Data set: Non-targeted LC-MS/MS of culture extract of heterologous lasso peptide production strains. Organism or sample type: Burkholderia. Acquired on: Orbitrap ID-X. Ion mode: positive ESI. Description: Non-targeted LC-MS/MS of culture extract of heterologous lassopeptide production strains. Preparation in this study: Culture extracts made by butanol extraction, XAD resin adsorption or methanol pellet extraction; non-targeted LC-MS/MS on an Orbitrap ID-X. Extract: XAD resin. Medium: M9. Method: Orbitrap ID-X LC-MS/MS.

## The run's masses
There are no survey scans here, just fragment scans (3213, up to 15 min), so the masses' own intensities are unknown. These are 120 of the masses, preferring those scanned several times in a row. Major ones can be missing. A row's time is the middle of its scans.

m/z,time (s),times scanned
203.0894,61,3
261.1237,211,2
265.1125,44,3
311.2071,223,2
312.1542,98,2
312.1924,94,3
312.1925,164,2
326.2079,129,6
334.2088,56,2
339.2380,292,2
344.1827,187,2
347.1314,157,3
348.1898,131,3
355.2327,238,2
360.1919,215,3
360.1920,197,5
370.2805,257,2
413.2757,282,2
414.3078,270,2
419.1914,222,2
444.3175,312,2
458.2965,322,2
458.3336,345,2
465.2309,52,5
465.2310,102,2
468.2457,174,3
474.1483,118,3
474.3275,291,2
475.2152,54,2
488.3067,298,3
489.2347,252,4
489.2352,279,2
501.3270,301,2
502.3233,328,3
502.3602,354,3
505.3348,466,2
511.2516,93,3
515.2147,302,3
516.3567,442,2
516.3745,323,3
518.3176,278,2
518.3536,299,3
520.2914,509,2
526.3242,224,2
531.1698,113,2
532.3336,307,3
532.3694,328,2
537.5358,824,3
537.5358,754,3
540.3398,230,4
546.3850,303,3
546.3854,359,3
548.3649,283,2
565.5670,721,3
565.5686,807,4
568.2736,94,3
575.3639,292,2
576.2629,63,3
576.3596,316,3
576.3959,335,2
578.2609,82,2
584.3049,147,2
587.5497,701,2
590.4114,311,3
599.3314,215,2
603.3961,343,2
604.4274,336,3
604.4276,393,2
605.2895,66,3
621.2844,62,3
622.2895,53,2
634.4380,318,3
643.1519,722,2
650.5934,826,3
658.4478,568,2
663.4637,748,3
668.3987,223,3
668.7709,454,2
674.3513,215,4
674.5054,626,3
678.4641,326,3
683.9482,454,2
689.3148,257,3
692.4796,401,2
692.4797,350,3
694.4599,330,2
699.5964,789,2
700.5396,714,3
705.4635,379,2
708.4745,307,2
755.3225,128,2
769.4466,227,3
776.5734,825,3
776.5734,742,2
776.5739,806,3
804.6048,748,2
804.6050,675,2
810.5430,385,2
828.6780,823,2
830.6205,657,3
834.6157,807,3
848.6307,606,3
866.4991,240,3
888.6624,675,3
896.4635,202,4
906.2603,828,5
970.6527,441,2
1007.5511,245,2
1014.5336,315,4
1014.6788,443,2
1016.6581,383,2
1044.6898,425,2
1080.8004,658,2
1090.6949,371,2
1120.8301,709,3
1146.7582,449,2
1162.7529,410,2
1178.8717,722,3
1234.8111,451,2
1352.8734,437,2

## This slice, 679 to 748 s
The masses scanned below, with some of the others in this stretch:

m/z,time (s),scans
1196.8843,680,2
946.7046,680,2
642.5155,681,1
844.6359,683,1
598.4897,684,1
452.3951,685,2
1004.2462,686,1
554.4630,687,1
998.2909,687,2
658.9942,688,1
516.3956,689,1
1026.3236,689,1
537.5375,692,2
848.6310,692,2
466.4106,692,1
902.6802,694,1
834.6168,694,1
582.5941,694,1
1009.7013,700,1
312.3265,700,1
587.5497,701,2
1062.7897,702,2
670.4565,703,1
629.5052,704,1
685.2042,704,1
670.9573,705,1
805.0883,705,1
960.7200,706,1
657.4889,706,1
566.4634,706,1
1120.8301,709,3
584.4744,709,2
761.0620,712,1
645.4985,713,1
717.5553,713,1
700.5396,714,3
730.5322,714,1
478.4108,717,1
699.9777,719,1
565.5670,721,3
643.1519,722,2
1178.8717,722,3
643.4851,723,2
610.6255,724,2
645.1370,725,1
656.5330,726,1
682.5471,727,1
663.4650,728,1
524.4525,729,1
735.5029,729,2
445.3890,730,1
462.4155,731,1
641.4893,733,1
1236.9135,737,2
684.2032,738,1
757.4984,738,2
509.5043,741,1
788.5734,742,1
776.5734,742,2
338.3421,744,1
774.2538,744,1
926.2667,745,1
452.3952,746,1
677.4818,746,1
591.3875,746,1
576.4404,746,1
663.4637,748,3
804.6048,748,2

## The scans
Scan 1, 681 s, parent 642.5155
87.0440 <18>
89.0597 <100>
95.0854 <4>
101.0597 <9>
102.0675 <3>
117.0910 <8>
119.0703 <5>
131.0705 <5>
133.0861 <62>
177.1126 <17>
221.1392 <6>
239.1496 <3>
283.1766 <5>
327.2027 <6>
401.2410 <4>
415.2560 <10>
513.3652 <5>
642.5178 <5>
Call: Ion C33H72NO10+, likely [M+NH4]+ of C33H68O10; structure open. Estimated probability 0.82.
Fragment ions: 87.0440: C4H7O2+; 89.0597: C4H9O2+; 101.0597: C5H9O2+; 117.0910: C6H13O2+; 119.0703: C5H11O3+; 131.0705: C6H11O3+; 221.1392: C10H21O5+; 642.5178: C33H72NO10+ (precursor)

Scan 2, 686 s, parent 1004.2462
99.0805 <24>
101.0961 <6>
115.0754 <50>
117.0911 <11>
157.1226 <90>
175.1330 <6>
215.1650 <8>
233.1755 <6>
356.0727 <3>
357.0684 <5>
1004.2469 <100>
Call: Fragments with one fitting formula: 157.1226 C9H17O2+, 117.0911 C6H13O2+, 115.0754 C6H11O2+, 101.0961 C6H13O+, 99.0805 C6H11O+.

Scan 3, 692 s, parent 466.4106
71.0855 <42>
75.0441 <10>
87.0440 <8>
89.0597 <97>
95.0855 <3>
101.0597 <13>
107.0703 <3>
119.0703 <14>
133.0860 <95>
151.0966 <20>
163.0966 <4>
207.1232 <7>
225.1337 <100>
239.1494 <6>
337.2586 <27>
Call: Ion C25H56NO6+, likely [M+NH4]+ of C25H52O6; structure open. Estimated probability 0.94.
Fragment ions: 71.0855: C5H11+; 75.0441: C3H7O2+; 87.0440: C4H7O2+; 101.0597: C5H9O2+; 119.0703: C5H11O3+; 151.0966: C6H15O4+; 207.1232: C9H19O5+; 225.1337: C9H21O6+; 239.1494: C10H23O6+; 337.2586: C17H37O6+

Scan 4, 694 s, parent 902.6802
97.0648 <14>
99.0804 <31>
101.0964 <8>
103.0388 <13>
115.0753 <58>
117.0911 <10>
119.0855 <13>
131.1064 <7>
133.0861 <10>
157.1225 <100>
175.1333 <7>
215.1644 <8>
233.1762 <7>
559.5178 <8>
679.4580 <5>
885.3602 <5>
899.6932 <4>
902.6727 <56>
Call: Fragments with one fitting formula: 157.1225 C9H17O2+, 131.1064 C7H15O2+, 119.0855 C9H11+, 117.0911 C6H13O2+, 115.0753 C6H11O2+, 103.0388 C4H7O3+, 101.0964 C6H13O+, 99.0804 C6H11O+, 97.0648 C6H9O+.

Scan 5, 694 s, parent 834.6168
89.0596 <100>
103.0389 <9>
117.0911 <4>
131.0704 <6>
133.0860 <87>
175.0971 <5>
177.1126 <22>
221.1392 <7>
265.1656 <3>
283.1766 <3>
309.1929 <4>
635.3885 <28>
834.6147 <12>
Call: Ion C41H88NO15+, likely [M+NH4]+ of C41H84O15; structure open. Estimated probability 0.75. Likely class: Organooxygen compounds. A better scan would help confirm this.
Fragment ions: 89.0596: C4H9O2+; 103.0389: C4H7O3+; 131.0704: C6H11O3+; 175.0971: C8H15O4+; 221.1392: C10H21O5+; 834.6147: C41H88NO15+ (precursor)
Chance of each structure for C41H84O15 [M+NH4]+: CCCCCCCCCCCCCOCCOCCOCCOCCOCCOCCOCCOCCOCCOCCOCCOCCOCCOCCO (35%); CC(C)CCCCCCCCCCOCCOCCOCCOCCOCCOCCOCCOCCOCCOCCOCCOCCOCCOCCO (3%); other (62%)

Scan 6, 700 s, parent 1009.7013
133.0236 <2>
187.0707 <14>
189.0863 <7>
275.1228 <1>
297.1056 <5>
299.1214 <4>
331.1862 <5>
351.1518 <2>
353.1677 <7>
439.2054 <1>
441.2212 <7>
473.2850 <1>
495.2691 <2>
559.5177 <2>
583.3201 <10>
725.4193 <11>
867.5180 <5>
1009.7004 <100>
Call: Ion formula probably C51H102NaO17+. This ion alone may not settle the call.

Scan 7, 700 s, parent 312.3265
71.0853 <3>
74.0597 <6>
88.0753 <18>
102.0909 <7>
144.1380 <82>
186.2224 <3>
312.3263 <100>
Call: Ion C20H42NO+, likely [M+H]+ of C20H41NO; structure open. Estimated probability 1.00. Likely class: Fatty Acyls.
Fragment ions: 71.0853: C5H11+; 74.0597: C3H8NO+; 88.0753: C4H10NO+; 102.0909: C5H12NO+; 144.1380: C8H18NO+; 312.3263: C20H42NO+ (precursor)
Chance of each structure for C20H41NO [M+H]+: N-dodecyloctanamide, CCCCCCCCCCCCNC(=O)CCCCCCC (47%); other (53%)

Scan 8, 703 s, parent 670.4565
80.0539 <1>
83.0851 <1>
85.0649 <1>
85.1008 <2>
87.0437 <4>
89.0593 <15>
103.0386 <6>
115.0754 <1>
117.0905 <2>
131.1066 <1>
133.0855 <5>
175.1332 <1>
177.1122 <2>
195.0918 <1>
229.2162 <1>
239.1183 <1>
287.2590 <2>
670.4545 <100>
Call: Fragments with one fitting formula: 131.1066 C7H15O2+, 117.0905 C6H13O2+, 115.0754 C6H11O2+, 103.0386 C4H7O3+, 89.0593 C4H9O2+, 87.0437 C4H7O2+, 85.1008 C6H13+, 83.0851 C6H11+.

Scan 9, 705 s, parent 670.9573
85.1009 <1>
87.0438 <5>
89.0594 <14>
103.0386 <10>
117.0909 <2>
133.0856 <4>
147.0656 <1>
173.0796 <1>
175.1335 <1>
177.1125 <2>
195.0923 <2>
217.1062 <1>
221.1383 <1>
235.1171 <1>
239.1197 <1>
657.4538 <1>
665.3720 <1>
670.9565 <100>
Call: Fragments with one fitting formula: 147.0656 C6H11O4+, 117.0909 C6H13O2+, 103.0386 C4H7O3+, 89.0594 C4H9O2+, 87.0438 C4H7O2+, 85.1009 C6H13+.

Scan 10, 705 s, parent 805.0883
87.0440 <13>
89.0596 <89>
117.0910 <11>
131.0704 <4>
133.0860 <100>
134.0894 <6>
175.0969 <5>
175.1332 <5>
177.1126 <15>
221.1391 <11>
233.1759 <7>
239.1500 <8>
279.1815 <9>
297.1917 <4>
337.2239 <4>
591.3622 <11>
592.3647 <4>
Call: Fragments with one fitting formula: 117.0910 C6H13O2+, 89.0596 C4H9O2+, 87.0440 C4H7O2+.

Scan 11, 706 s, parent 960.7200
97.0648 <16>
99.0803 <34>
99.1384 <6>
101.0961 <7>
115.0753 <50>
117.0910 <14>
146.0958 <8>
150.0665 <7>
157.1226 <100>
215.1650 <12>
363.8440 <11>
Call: Fragments with one fitting formula: 157.1226 C9H17O2+, 117.0910 C6H13O2+, 115.0753 C6H11O2+, 101.0961 C6H13O+, 99.0803 C6H11O+, 97.0648 C6H9O+.

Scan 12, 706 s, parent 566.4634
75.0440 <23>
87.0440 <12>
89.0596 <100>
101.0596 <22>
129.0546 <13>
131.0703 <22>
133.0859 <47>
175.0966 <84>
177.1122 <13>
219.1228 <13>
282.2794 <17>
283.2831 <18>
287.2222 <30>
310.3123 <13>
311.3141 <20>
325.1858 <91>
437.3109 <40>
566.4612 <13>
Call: Ion C30H64NO8+, likely [M+NH4]+ of C30H60O8; structure open. Estimated probability 0.92.
Fragment ions: 75.0440: C3H7O2+; 87.0440: C4H7O2+; 101.0596: C5H9O2+; 129.0546: C6H9O3+; 131.0703: C6H11O3+; 175.0966: C8H15O4+; 219.1228: C10H19O5+; 282.2794: C18H36NO+; 287.2222: C16H31O4+; 325.1858: C14H29O8+; 437.3109: C22H45O8+; 566.4612: C30H64NO8+ (precursor)

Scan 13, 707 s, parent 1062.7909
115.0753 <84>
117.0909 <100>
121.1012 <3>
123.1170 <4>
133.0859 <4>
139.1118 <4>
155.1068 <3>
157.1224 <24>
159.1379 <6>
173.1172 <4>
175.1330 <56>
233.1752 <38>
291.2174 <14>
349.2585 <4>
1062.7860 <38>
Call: Fragments with one fitting formula: 159.1379 C9H19O2+, 157.1224 C9H17O2+, 117.0909 C6H13O2+, 115.0753 C6H11O2+.

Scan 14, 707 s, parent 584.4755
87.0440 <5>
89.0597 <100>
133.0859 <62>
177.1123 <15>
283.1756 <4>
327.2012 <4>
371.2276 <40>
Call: Ion C30H66NO9+, likely [M+NH4]+ of C30H62O9; structure open. Estimated probability 0.96. Likely class: Organooxygen compounds.
Fragment ions: 87.0440: C4H7O2+; 89.0597: C4H9O2+; 327.2012: C14H31O8+; 371.2276: C16H35O9+
Chance of each structure for C30H62O9 [M+NH4]+: CCCCCCCCCCCCCCOCCOCCOCCOCCOCCOCCOCCOCCO (56%); other (44%)

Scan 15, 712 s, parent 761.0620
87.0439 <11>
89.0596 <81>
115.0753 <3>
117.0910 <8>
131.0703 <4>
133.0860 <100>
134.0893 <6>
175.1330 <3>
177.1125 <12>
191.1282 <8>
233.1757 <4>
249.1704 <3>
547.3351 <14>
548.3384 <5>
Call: Fragments with one fitting formula: 117.0910 C6H13O2+, 89.0596 C4H9O2+, 87.0439 C4H7O2+.

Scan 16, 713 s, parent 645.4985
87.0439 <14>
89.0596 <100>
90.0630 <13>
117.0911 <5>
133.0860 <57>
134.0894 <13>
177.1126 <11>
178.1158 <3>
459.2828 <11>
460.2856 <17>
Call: Ion C32H70NO11+, likely [M+NH4]+ of C32H66O11; structure open. Estimated probability 0.84. Likely class: Organooxygen compounds. What was isolated is the M+1 isotope of that ion.

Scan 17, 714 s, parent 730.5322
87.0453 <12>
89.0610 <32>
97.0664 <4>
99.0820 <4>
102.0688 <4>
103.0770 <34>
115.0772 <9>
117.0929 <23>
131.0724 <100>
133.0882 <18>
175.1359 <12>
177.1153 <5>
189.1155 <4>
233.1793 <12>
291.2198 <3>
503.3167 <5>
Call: Ion formula probably C36H76NO13+. This spectrum alone may not be enough to confirm it. Estimated probability 0.54.
Fragment ions: 175.1359: C12H17N+•

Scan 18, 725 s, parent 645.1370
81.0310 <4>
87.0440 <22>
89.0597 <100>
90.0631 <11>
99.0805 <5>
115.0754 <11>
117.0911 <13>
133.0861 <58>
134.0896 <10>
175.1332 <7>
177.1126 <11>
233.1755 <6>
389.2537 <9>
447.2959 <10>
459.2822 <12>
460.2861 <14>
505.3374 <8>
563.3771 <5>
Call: Ranked ion formulas (unconfirmed): C19H33O24+, score 0.51. If right, neutral C19H32O24, [M+H]+. Assuming C19H33O24+: assigned ions: 233.1755 C12H25O4+, 175.1332 C9H19O3+, 117.0911 C6H13O2+, 115.0754 C6H11O2+, 99.0805 C6H11O+, 89.0597 C4H9O2+, 87.0440 C4H7O2+.

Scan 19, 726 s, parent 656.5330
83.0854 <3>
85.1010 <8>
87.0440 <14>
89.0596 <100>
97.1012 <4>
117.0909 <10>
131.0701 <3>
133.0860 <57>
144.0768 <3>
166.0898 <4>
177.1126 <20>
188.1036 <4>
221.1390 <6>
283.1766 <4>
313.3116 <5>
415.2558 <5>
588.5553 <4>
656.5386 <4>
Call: Level 3: related to the [M+NH4]+ ion of Polidocanol, CCCCCCCCCCCCOCCOCCOCCOCCOCCOCCOCCOCCOCCO, with +C4H8 (+56.0626 Da). That gives C34H70O10 ([M+NH4]+). Likely change: C4H8 more (longer chain). The scaffold is a hypothesis.
Fragment ions: 83.0854: C6H11+; 85.1010: C6H13+; 87.0440: C4H7O2+; 97.1012: C7H13+; 117.0909: C6H13O2+; 131.0701: C6H11O3+; 656.5386: C34H74NO10+ (precursor)

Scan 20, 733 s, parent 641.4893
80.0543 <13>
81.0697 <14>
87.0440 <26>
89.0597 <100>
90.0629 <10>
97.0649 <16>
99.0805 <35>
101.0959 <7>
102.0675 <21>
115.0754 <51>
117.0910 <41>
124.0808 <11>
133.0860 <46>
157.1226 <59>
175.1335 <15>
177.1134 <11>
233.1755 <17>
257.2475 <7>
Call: Fragments with one fitting formula: 157.1226 C9H17O2+, 117.0910 C6H13O2+, 115.0754 C6H11O2+, 101.0959 C6H13O+, 99.0805 C6H11O+, 97.0649 C6H9O+, 89.0597 C4H9O2+, 87.0440 C4H7O2+, 81.0697 C6H9+.

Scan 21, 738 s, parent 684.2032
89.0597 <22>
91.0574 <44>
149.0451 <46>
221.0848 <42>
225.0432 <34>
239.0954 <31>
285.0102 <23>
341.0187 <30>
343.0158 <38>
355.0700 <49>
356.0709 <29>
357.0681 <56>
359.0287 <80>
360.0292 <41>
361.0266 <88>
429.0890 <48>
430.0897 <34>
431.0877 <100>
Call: Fragments with one fitting formula: 89.0597 C4H9O2+.

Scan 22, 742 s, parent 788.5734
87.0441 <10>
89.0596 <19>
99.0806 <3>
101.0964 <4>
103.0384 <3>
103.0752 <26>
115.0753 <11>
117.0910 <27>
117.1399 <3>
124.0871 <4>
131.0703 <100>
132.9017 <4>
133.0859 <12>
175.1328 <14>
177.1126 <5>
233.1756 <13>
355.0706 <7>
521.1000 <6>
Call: Fragments with one fitting formula: 131.0703 C6H11O3+, 117.0910 C6H13O2+, 115.0753 C6H11O2+, 103.0752 C5H11O2+, 89.0596 C4H9O2+, 87.0441 C4H7O2+.

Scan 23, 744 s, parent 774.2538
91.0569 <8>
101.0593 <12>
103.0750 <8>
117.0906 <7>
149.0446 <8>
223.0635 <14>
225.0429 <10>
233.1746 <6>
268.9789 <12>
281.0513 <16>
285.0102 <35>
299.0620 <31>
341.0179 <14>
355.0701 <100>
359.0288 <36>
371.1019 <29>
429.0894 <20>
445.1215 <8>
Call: Fragments with one fitting formula: 149.0446 C5H9O5+, 117.0906 C6H13O2+, 103.0750 C5H11O2+, 101.0593 C5H9O2+.

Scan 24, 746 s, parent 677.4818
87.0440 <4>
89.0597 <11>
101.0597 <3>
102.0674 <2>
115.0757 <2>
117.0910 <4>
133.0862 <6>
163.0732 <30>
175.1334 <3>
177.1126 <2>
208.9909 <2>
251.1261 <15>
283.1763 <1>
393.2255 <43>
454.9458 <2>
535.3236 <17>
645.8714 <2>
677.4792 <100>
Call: Ion C34H70NaO11+, likely [M+Na]+ of C34H70O11; structure open. Estimated probability 0.86. Likely class: Organooxygen compounds. This ion alone may not settle the call.
Fragment ions: 87.0440: C4H7O2+; 89.0597: C4H9O2+; 101.0597: C5H9O2+; 115.0757: C6H11O2+; 117.0910: C6H13O2+; 175.1334: C9H19O3+; 677.4792: C34H70NaO11+ (precursor)

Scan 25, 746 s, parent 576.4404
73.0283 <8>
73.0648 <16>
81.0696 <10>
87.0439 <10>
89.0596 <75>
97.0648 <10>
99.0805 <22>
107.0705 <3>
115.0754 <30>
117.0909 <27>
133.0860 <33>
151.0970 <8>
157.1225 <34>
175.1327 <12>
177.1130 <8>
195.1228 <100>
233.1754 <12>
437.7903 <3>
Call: Fragments with one fitting formula: 157.1225 C9H17O2+, 151.0970 C6H15O4+, 117.0909 C6H13O2+, 115.0754 C6H11O2+, 99.0805 C6H11O+, 97.0648 C6H9O+, 89.0596 C4H9O2+, 87.0439 C4H7O2+, 81.0696 C6H9+, 73.0648 C4H9O+, 73.0283 C3H5O2+.

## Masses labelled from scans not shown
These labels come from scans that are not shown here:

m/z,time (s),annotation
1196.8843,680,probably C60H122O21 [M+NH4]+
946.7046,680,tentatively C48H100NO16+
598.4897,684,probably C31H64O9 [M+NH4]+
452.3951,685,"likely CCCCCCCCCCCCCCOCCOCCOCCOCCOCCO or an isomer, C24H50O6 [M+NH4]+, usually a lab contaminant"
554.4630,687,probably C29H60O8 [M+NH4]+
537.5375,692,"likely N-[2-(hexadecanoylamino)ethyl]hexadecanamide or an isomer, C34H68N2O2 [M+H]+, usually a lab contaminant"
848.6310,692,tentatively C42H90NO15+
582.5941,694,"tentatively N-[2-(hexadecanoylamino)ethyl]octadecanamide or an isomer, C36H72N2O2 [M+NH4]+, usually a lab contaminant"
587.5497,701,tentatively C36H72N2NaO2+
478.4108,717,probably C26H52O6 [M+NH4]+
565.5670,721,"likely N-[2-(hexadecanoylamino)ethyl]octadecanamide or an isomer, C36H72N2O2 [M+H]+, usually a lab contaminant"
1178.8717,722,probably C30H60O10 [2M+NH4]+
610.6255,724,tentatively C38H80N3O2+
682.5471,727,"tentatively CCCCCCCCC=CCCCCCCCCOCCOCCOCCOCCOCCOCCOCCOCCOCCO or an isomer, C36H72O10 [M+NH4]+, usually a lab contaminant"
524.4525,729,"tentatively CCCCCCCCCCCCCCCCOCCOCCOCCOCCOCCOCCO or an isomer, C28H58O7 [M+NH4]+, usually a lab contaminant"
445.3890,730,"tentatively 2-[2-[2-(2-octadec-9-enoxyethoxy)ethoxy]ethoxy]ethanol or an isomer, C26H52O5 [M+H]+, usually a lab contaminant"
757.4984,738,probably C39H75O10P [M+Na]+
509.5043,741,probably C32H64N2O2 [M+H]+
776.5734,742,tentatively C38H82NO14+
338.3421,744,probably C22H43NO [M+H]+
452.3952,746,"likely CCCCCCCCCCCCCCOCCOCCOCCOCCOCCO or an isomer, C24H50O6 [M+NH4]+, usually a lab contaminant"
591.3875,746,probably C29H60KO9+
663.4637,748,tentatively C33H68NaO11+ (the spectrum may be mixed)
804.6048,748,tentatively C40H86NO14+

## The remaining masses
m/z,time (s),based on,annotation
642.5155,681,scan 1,probably C33H68O10 [M+NH4]+
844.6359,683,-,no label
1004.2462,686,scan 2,no label
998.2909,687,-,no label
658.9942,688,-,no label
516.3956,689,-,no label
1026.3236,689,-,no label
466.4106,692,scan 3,probably C25H52O6 [M+NH4]+
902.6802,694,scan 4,no label
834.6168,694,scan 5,probably C41H84O15 [M+NH4]+
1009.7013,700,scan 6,tentatively C51H102NaO17+
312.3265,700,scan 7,probably C20H41NO [M+H]+
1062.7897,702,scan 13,no label
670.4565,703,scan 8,no label
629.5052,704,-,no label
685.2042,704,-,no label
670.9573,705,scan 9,no label
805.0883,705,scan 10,no label
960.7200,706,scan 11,no label
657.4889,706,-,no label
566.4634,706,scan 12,probably C30H60O8 [M+NH4]+
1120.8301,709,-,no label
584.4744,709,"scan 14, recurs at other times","probably C30H62O9 [M+NH4]+ (perhaps background, or a peak's tail)"
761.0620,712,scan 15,no label
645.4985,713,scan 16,perhaps an isotope peak of C32H70NO11+
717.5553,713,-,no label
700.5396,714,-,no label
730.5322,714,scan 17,tentatively C36H76NO13+
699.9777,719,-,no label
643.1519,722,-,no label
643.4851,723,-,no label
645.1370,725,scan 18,no label
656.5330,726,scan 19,probably C34H70O10 [M+NH4]+
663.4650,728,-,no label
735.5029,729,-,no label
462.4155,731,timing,"probably [M+NH4]+ of the molecule that gives 445.3890 (C26H52O5), usually a lab contaminant"
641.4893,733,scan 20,no label
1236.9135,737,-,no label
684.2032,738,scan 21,no label
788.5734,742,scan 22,no label
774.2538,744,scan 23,no label
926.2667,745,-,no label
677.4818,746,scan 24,probably C34H70O11 [M+Na]+
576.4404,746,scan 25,no label

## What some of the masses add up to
- At 730 s, 2 masses probably come from one molecule, tentatively 2-[2-[2-(2-octadec-9-enoxyethoxy)ethoxy]ethoxy]ethanol or an isomer (C26H52O5), usually a lab contaminant: 445.3890 [M+H]+ and 462.4155 [M+NH4]+.